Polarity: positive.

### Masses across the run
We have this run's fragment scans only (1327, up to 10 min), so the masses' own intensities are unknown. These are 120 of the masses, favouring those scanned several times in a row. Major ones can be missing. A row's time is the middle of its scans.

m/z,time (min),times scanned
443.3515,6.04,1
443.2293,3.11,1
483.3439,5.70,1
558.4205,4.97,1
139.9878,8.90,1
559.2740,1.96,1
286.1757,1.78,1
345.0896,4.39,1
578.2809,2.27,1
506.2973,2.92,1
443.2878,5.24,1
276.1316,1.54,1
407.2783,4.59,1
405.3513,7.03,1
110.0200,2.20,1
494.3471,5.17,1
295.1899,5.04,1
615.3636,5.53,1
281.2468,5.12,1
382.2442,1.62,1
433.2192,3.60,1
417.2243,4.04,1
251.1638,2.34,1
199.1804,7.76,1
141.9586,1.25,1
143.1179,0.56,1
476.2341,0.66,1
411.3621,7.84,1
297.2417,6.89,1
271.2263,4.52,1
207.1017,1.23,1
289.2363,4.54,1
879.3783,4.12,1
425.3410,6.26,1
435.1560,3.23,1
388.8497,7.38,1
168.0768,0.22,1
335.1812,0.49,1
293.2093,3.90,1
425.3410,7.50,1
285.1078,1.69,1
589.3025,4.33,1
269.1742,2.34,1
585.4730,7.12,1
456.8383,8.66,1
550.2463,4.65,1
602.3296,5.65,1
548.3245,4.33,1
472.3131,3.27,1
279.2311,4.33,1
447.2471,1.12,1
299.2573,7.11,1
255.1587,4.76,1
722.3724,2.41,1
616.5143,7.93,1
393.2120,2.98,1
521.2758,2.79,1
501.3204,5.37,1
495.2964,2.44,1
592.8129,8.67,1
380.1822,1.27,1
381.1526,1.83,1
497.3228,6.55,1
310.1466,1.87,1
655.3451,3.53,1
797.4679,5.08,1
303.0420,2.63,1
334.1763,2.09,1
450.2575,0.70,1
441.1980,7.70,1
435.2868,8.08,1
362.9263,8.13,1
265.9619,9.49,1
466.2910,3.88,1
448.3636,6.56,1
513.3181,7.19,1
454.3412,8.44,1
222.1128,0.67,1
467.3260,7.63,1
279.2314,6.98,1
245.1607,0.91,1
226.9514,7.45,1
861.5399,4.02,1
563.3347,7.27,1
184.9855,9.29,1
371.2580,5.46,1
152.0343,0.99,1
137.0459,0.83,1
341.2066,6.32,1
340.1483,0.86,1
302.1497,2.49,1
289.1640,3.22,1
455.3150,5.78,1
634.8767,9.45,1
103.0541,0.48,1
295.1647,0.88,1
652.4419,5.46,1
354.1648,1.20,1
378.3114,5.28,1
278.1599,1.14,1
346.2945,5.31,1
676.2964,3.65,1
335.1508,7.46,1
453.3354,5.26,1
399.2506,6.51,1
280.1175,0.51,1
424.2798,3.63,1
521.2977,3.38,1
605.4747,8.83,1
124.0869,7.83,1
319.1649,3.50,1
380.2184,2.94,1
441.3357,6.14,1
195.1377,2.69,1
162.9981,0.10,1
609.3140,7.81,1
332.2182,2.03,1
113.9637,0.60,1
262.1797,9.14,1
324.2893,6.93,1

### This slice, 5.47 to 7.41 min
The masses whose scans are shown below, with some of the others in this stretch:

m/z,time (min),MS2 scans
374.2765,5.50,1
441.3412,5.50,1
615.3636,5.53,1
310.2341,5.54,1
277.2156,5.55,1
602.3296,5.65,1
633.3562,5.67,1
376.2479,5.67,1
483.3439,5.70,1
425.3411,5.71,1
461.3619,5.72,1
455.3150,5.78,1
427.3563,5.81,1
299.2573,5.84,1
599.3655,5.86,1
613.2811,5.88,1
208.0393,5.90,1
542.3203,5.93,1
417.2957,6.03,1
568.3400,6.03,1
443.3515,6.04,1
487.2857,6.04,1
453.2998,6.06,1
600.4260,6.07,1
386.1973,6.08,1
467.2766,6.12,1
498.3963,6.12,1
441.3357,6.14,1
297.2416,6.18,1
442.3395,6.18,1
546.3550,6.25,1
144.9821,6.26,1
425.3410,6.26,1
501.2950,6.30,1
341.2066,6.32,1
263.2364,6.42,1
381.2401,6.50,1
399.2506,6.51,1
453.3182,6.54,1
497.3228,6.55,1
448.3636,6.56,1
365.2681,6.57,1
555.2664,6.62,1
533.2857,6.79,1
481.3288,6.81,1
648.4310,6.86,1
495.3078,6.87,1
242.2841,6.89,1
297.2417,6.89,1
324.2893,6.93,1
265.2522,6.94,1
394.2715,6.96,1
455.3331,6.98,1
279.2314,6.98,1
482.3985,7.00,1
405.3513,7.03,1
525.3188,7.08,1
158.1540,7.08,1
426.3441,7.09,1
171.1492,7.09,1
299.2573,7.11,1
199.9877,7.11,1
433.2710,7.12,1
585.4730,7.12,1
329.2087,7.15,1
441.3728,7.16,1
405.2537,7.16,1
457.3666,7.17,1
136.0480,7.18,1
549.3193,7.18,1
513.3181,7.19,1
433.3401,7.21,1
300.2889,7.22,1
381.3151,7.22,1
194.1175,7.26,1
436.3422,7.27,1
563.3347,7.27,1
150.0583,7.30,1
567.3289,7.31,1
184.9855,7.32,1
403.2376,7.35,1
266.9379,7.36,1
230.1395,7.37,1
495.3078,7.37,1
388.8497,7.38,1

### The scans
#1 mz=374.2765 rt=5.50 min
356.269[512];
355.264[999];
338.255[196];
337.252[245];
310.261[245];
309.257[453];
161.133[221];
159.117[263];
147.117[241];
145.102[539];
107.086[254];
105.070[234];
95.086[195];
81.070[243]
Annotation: Composition C24H37O3+; not identified further. What was isolated is the M+1 isotope of that ion.

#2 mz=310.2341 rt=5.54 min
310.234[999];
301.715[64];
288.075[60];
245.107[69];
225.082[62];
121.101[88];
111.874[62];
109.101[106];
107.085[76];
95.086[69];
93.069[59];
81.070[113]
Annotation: Likely Lauryl diethanolamide, CCCCCCCCCCCC(=O)N(CCO)CCO or a close isomer (C16H33NO3, [M+Na]+). Class: Fatty Acyls. Another ion of the same compound would help confirm this.
Peak assignments: 81.070 = C6H9+; 95.086 = C7H11+; 107.085 = C8H11+; 109.101 = C8H13+; 121.101 = C9H13+; 310.234 = C16H33NNaO3+ (precursor)

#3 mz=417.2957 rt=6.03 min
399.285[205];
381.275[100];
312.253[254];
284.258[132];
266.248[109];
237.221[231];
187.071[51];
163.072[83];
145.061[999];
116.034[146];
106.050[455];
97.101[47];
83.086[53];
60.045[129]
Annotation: Ion C21H41N2O6+, likely [M+H]+ of C21H40N2O6; structure open. Class: Carboxylic acids and derivatives.
Ranked candidates for C21H40N2O6 [M+H]+: CCCCCCCCCCCCCC(O)CC(=O)NCC(=O)NC(CO)C(=O)O (in silico) 15%; CC(C)CCCCCCCCCCC(O)CC(=O)NCC(=O)NC(CO)C(=O)O (in silico) 6%; something else 79%
Peak assignments: 60.045 = C2H6NO+; 83.086 = C6H11+; 97.101 = C7H13+; 106.050 = C3H8NO3+; 116.034 = C4H6NO3+; 145.061 = C5H9N2O3+; 163.072 = C5H11N2O4+; 187.071 = C7H11N2O4+; 237.221 = C16H29O+ (loss of C5H12N2O5); 266.248 = C17H32NO+ (loss of C4H9NO5); 284.258 = C17H34NO2+ (loss of C4H7NO4); 312.253 = C18H34NO3+ (loss of C3H7NO3); 381.275 = C21H37N2O4+ (loss of 2 H2O); 399.285 = C21H39N2O5+ (loss of H2O)

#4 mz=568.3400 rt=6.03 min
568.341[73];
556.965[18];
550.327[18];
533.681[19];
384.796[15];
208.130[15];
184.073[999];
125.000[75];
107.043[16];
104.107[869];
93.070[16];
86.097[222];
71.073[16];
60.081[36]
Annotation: [M+H]+ of LPC 22:6, C30H50NO7P (rule-based lipid annotation).
Peak assignments: 86.097 = C5H12N+; 104.107 = C5H14NO+; 125.000 = C2H6O4P+; 184.073 = C5H15NO4P+; 568.341 = C30H51NO7P+ (precursor)

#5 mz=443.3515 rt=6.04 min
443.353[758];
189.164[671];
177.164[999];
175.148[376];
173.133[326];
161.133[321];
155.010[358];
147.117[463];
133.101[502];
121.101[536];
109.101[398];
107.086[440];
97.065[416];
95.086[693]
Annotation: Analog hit: 22-Hydoxy-2-hopen-1-one | CC(C)(O)C1CCC2(C)C1CCC1(C)C2CCC2C3(C)C(=O)C=CC(C)(C)C3CCC21C | [M+H]+ | delta +1.9793 | +O -CH2. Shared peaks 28, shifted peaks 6. Ion C29H47O3+, neutral C29H46O3. The formula is firmer than the structure.
Peak assignments: 95.086 = C7H11+; 97.065 = C6H9O+; 107.086 = C8H11+; 109.101 = C8H13+; 121.101 = C9H13+; 133.101 = C10H13+; 147.117 = C11H15+; 161.133 = C12H17+; 173.133 = C13H17+; 175.148 = C13H19+; 177.164 = C13H21+; 189.164 = C14H21+; 443.353 = C29H47O3+ (precursor)

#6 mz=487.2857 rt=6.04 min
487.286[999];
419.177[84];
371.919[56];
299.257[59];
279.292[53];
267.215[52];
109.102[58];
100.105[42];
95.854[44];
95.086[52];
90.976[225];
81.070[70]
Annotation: Low-mass fragments fit 109.102 C8H13+, 95.086 C7H11+, 81.070 C6H9+. No formula scored well. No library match.

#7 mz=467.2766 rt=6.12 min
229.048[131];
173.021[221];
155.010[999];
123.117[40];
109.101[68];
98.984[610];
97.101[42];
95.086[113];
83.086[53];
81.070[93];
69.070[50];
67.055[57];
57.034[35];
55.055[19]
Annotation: Composition C22H44O8P+; not identified further.
Peak assignments: 67.055 = C5H7+; 69.070 = C5H9+; 81.070 = C6H9+; 83.086 = C6H11+; 95.086 = C7H11+; 97.101 = C7H13+; 98.984 = H4O4P+; 109.101 = C8H13+; 123.117 = C9H15+; 155.010 = C3H8O5P+; 173.021 = C3H10O6P+; 229.048 = C6H14O7P+

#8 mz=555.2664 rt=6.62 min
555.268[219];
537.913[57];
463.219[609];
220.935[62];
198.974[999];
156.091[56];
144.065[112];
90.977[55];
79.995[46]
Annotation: Best ion formula, uncertain: C26H45NaO9P+. Another ion of the same compound would help confirm this. Much of the strong signal is not assigned to this ion.

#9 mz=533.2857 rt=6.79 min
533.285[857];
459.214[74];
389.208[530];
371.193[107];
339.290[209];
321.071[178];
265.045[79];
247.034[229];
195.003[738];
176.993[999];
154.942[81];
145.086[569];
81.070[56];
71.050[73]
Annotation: Best ion formula, uncertain: C24H47NaO9P+.
Peak assignments: 71.050 = C4H7O+; 81.070 = C6H9+; 145.086 = C7H13O3+; 176.993 = C3H7NaO5P+; 195.003 = C3H9NaO6P+; 247.034 = C7H13NaO6P+; 265.045 = C7H15NaO7P+; 321.071 = C10H19NaO8P+; 339.290 = C21H39O3+ (loss of C3H8NaO6P); 459.214 = C20H37NaO8P+ (loss of C4H10O); 533.285 = C24H47NaO9P+ (precursor)

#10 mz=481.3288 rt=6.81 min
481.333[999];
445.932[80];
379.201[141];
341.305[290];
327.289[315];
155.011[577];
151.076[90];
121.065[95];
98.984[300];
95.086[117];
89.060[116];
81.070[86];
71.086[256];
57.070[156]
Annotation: Low-mass fragments fit 121.065 C8H9O+, 95.086 C7H11+, 89.060 C4H9O2+, 81.070 C6H9+, 71.086 C5H11+, 57.070 C4H9+. Commonly read as 89.060 (polyethylene glycol unit), though other structures fit. Formula candidates: C29H46NaO4+ 0.09. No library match.

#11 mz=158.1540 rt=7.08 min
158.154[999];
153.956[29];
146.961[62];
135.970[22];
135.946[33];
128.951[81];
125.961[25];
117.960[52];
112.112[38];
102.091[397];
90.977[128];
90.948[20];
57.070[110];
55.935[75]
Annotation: Ion C9H20NO+, likely [M+H]+ of C9H19NO; structure open. A better scan would help confirm this.
Ranked candidates for C9H19NO [M+H]+: 3-methyl-N-(2-methylpropyl)butanamide, CC(C)CNC(=O)CC(C)C 5%; N-(2-methylpropyl)pentanamide, CCCCC(=O)NCC(C)C 5%; N,N-dibutylformamide, CCCCN(C=O)CCCC 4%; something else 86%
Peak assignments: 57.070 = C4H9+ (loss of C5H11NO); 102.091 = C5H12NO+ (loss of C4H8); 112.112 = C7H14N+ (loss of C2H6O); 158.154 = C9H20NO+ (precursor)

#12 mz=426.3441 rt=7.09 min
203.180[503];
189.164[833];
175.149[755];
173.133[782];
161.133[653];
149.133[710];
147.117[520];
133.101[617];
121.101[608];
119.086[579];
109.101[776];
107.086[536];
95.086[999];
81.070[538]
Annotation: Best ion formula, uncertain: C29H45O2+. What was isolated is the M+1 isotope of that ion.

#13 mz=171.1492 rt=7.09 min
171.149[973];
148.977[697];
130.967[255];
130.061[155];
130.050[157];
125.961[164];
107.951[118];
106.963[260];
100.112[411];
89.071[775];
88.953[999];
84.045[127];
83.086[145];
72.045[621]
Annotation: Ion C9H19N2O+, likely [M+H]+ of C9H18N2O; structure open.

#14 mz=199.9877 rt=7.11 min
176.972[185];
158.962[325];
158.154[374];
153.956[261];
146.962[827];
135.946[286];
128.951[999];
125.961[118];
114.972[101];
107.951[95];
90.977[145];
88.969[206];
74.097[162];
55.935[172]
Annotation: Likely inorganic or metal-containing ion.

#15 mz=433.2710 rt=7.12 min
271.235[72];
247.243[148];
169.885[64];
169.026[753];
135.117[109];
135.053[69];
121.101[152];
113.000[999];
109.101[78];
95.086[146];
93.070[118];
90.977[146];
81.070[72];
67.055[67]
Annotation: Ion C22H42O6P+, likely [M+H]+ of C22H41O6P; structure open.
Ranked candidates: CCCCCCCCC=CCCCCCCCC(=O)OCC1COP(=O)(OC)O1 as [M+H]+ 26%; CCCCCC=CCC=CCCCCCCC=COCC(O)COP(=O)(O)OC as [M+H]+ (in silico) 9%; CCCCCCCCC=CCCCCCCCC(=O)OCC(O)COP(=O)(O)OC as [M+H-H2O]+ 3%; something else 62%
Peak assignments: 67.055 = C5H7+; 81.070 = C6H9+; 93.070 = C7H9+; 95.086 = C7H11+; 109.101 = C8H13+; 113.000 = CH6O4P+; 121.101 = C9H13+; 135.117 = C10H15+; 169.026 = C4H10O5P+; 247.243 = C18H31+ (loss of C4H11O6P)

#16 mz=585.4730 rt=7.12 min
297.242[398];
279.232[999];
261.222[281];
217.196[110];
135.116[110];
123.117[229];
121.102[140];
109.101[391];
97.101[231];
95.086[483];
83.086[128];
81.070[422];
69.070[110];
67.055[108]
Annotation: Best ion formula, uncertain: C34H65O7+.
Peak assignments: 67.055 = C5H7+; 69.070 = C5H9+; 81.070 = C6H9+; 83.086 = C6H11+; 95.086 = C7H11+; 97.101 = C7H13+; 109.101 = C8H13+; 121.102 = C9H13+; 123.117 = C9H15+; 135.116 = C10H15+; 217.196 = C16H25+; 261.222 = C18H29O+; 279.232 = C18H31O2+; 297.242 = C18H33O3+

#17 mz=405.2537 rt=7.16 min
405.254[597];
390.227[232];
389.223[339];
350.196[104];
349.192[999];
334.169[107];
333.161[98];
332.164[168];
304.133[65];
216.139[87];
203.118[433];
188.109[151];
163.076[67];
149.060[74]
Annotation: Best ion formula, uncertain: C26H33N2O2+.
Peak assignments: 149.060 = C9H9O2+; 163.076 = C10H11O2+; 203.118 = C12H15N2O+; 216.139 = C14H18NO+ (loss of C12H15NO); 304.133 = C20H18NO2+ (loss of C6H15N); 332.164 = C22H22NO2+ (loss of C4H11N); 333.161 = C21H21N2O2+ (loss of C5H12); 334.169 = C21H22N2O2+•; 349.192 = C22H25N2O2+ (loss of C4H8); 389.223 = C25H29N2O2+ (loss of CH4); 405.254 = C26H33N2O2+ (precursor)

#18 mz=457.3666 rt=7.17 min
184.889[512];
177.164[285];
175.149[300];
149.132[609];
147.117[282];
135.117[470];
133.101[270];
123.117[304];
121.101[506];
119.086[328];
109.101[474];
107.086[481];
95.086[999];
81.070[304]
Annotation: Ion C30H49O3+, likely [M+H]+ of C30H48O3; structure open.
Peak assignments: 81.070 = C6H9+; 95.086 = C7H11+; 107.086 = C8H11+; 109.101 = C8H13+; 119.086 = C9H11+; 121.101 = C9H13+; 123.117 = C9H15+; 133.101 = C10H13+; 135.117 = C10H15+; 147.117 = C11H15+; 149.132 = C11H17+; 175.149 = C13H19+; 177.164 = C13H21+

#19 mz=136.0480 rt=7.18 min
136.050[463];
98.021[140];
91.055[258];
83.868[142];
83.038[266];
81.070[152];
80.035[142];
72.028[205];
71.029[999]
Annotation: Best ion formula, uncertain: C4H7N3NaO+. Another ion of the same compound would help confirm this.

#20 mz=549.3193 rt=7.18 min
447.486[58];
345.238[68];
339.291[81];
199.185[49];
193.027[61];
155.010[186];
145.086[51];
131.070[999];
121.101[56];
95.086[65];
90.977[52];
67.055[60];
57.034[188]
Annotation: Best ion formula, uncertain: C27H50O9P+. Another ion of the same compound would help confirm this.
Peak assignments: 57.034 = C3H5O+; 67.055 = C5H7+; 95.086 = C7H11+; 121.101 = C9H13+; 131.070 = C6H11O3+; 145.086 = C7H13O3+; 155.010 = C3H8O5P+; 193.027 = C6H10O5P+; 339.291 = C21H39O3+

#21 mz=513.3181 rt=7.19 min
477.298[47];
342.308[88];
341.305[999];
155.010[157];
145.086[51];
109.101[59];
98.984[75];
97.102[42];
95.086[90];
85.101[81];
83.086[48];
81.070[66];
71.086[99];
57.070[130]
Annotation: Probably LPG 18:0, C24H49O9P, as [M+H]+.
Peak assignments: 57.070 = C4H9+; 71.086 = C5H11+; 81.070 = C6H9+; 83.086 = C6H11+; 85.101 = C6H13+; 95.086 = C7H11+; 97.102 = C7H13+; 98.984 = H4O4P+; 109.101 = C8H13+; 145.086 = C7H13O3+; 155.010 = C3H8O5P+; 341.305 = C21H41O3+ (loss of C3H9O6P); 477.298 = C24H46O7P+ (loss of 2 H2O)

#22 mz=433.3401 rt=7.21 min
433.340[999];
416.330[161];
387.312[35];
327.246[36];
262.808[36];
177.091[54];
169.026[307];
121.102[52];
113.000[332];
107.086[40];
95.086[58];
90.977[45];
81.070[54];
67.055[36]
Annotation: Best ion formula, uncertain: C26H45N2O3+. A better scan would help confirm this.

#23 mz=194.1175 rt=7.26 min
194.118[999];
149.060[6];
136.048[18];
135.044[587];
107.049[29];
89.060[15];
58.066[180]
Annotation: [M]+ of C11H16NO2; best candidate, uncertain: (4-carboxyphenyl)methyl-trimethylazanium, C[N+](C)(C)Cc1ccc(C(=O)O)cc1.
Ranked candidates for C11H16NO2 [M]+: (4-carboxyphenyl)methyl-trimethylazanium, C[N+](C)(C)Cc1ccc(C(=O)O)cc1 58%; (3-carboxyphenyl)methyl-trimethylazanium, C[N+](C)(C)Cc1cccc(C(=O)O)c1 6%; something else 36%
Peak assignments: 58.066 = C3H8N+ (loss of C8H8O2); 107.049 = C7H7O+ (loss of C4H9NO); 135.044 = C8H7O2+ (loss of C3H9N); 194.118 = C11H16NO2+ (precursor)

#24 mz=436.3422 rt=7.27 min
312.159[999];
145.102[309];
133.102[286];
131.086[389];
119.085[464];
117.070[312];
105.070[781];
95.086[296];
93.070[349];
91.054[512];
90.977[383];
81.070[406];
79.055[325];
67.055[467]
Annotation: Composition C26H46NO4+; not identified further.
Peak assignments: 67.055 = C5H7+; 79.055 = C6H7+; 81.070 = C6H9+; 91.054 = C7H7+; 93.070 = C7H9+; 95.086 = C7H11+; 105.070 = C8H9+; 117.070 = C9H9+; 119.085 = C9H11+; 131.086 = C10H11+; 133.102 = C10H13+; 145.102 = C11H13+

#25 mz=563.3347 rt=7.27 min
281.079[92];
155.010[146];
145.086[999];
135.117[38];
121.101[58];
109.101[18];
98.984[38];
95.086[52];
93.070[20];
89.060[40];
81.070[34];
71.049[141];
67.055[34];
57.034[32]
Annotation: Best ion formula, uncertain: C28H52O9P+.
Peak assignments: 71.049 = C4H7O+; 89.060 = C4H9O2+; 95.086 = C7H11+; 121.101 = C9H13+; 145.086 = C7H13O3+; 155.010 = C3H8O5P+; 281.079 = C10H18O7P+

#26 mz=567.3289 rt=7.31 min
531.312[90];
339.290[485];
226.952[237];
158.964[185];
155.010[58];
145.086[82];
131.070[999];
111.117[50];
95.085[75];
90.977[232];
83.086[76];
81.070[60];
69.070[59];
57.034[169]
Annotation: Best ion formula, uncertain: C27H52O10P+.
Peak assignments: 57.034 = C3H5O+; 69.070 = C5H9+; 81.070 = C6H9+; 83.086 = C6H11+; 95.085 = C7H11+; 111.117 = C8H15+; 131.070 = C6H11O3+; 145.086 = C7H13O3+; 155.010 = C3H8O5P+; 339.290 = C21H39O3+

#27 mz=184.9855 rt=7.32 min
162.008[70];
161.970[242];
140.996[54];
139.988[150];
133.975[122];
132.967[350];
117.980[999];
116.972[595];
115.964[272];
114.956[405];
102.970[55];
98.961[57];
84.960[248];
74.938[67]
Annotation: Likely inorganic or metal-containing ion.

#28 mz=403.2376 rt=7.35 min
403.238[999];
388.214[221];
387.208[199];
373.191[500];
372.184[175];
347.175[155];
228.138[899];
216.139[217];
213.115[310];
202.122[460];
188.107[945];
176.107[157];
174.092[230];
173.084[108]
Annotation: Best ion formula, uncertain: C26H31N2O2+. A better scan would help confirm this.
Peak assignments: 173.084 = C11H11NO+•; 174.092 = C11H12NO+; 176.107 = C11H14NO+; 188.107 = C12H14NO+; 202.122 = C13H16NO+; 213.115 = C14H15NO+•; 216.139 = C14H18NO+ (loss of C12H13NO); 228.138 = C15H18NO+ (loss of C11H13NO); 347.175 = C22H23N2O2+ (loss of C4H8); 373.191 = C24H25N2O2+ (loss of C2H6); 387.208 = C25H27N2O2+ (loss of CH4); 388.214 = C25H28N2O2+•; 403.238 = C26H31N2O2+ (precursor)

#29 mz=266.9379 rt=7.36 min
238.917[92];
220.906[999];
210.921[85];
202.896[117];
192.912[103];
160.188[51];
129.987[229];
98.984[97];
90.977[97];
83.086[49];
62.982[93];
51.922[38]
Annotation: Likely inorganic or metal-containing ion.

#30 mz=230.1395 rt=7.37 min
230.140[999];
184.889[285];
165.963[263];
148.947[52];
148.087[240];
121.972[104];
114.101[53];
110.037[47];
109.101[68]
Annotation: Best ion formula, uncertain: C12H16N5+. A better scan would help confirm this.

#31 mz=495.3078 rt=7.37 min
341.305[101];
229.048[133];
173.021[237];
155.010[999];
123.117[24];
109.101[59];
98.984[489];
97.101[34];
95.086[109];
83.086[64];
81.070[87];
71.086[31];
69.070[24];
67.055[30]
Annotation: Ion C24H48O8P+, likely [M+H]+ of C24H47O8P; structure open.
Peak assignments: 81.070 = C6H9+; 83.086 = C6H11+; 95.086 = C7H11+; 98.984 = H4O4P+; 109.101 = C8H13+; 155.010 = C3H8O5P+; 173.021 = C3H10O6P+; 229.048 = C6H14O7P+; 341.305 = C21H41O3+ (loss of C3H7O5P)

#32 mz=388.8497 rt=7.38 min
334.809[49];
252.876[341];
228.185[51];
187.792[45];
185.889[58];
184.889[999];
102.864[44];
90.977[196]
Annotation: Likely inorganic or metal-containing ion.

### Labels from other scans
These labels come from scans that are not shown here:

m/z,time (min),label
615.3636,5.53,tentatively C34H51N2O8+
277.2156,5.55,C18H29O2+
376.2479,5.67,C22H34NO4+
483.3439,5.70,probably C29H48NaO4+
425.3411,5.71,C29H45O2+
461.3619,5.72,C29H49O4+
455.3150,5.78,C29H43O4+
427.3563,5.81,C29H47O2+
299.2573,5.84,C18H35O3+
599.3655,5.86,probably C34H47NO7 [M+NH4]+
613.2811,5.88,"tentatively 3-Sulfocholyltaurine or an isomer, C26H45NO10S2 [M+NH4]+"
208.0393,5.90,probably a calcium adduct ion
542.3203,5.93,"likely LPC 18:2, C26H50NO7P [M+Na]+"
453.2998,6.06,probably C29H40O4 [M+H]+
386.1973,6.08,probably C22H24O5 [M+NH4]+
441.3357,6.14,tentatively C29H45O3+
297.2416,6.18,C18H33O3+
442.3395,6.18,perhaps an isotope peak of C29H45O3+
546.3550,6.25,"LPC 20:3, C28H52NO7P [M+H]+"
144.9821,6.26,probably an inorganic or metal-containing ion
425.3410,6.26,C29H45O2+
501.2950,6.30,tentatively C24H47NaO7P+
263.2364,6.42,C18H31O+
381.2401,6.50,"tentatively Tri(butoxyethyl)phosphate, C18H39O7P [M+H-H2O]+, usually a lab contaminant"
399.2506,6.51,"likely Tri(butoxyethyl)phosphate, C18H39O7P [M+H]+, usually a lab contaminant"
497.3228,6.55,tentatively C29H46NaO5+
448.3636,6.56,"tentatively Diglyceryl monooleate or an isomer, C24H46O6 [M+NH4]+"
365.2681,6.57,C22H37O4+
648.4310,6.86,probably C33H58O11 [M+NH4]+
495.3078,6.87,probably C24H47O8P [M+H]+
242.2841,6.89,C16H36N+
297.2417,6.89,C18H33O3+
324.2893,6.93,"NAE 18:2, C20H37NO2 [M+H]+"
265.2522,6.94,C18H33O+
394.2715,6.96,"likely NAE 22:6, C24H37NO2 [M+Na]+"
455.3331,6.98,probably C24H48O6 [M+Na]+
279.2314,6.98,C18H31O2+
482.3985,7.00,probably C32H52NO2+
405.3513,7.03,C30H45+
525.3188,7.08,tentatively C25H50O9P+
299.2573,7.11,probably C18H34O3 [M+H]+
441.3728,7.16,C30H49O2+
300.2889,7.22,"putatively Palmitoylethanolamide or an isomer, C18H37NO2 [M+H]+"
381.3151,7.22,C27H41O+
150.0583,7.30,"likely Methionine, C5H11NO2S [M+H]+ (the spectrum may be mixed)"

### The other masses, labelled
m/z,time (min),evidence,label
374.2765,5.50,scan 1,perhaps an isotope peak of C24H37O3+
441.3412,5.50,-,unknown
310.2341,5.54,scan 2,"likely Lauryl diethanolamide or an isomer, C16H33NO3 [M+Na]+, usually a lab contaminant"
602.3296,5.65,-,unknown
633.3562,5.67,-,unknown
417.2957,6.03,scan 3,probably C21H40N2O6 [M+H]+
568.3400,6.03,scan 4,"LPC 22:6, C30H50NO7P [M+H]+"
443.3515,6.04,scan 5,probably C29H46O3 [M+H]+
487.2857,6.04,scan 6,unknown
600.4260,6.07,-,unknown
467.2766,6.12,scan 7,C22H44O8P+
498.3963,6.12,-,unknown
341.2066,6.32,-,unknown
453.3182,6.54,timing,probably [M+Na]+ of the molecule that gives 448.3636 (tentatively Diglyceryl monooleate or an isomer)
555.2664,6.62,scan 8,tentatively C26H45NaO9P+ (the spectrum may be mixed)
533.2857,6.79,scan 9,tentatively C24H47NaO9P+
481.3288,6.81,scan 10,unknown
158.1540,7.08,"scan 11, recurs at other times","probably C9H19NO [M+H]+ (perhaps background, or a peak's tail)"
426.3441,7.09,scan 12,perhaps an isotope peak of C29H45O2+
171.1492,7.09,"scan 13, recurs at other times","probably C9H18N2O [M+H]+ (perhaps background, or a peak's tail)"
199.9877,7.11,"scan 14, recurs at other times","probably an inorganic or metal-containing ion (perhaps background, or a peak's tail)"
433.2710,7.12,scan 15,probably C22H41O6P [M+H]+
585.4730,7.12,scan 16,tentatively C34H65O7+
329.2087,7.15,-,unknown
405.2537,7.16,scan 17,tentatively C26H33N2O2+
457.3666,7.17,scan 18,probably C30H48O3 [M+H]+
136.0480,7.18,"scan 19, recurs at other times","tentatively C4H7N3NaO+ (perhaps background, or a peak's tail)"
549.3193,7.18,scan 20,tentatively C27H50O9P+
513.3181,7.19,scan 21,"likely LPG 18:0, C24H49O9P [M+H]+"
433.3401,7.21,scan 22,tentatively C26H45N2O3+
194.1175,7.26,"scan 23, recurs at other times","tentatively (4-carboxyphenyl)methyl-trimethylazanium, C11H16NO2 [M]+, usually a lab contaminant (perhaps background, or a peak's tail)"
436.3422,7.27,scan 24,C26H46NO4+
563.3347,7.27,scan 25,tentatively C28H52O9P+
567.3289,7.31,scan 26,tentatively C27H52O10P+
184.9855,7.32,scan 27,probably an inorganic or metal-containing ion
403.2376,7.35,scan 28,tentatively C26H31N2O2+
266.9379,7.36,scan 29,probably an inorganic or metal-containing ion
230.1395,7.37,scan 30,tentatively C12H16N5+
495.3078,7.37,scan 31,probably C24H47O8P [M+H]+
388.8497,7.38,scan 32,probably an inorganic or metal-containing ion

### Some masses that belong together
- At 6.56 min, 2 masses probably come from one molecule, tentatively Diglyceryl monooleate or an isomer (C24H46O6): 448.3636 [M+NH4]+ and 453.3182 [M+Na]+.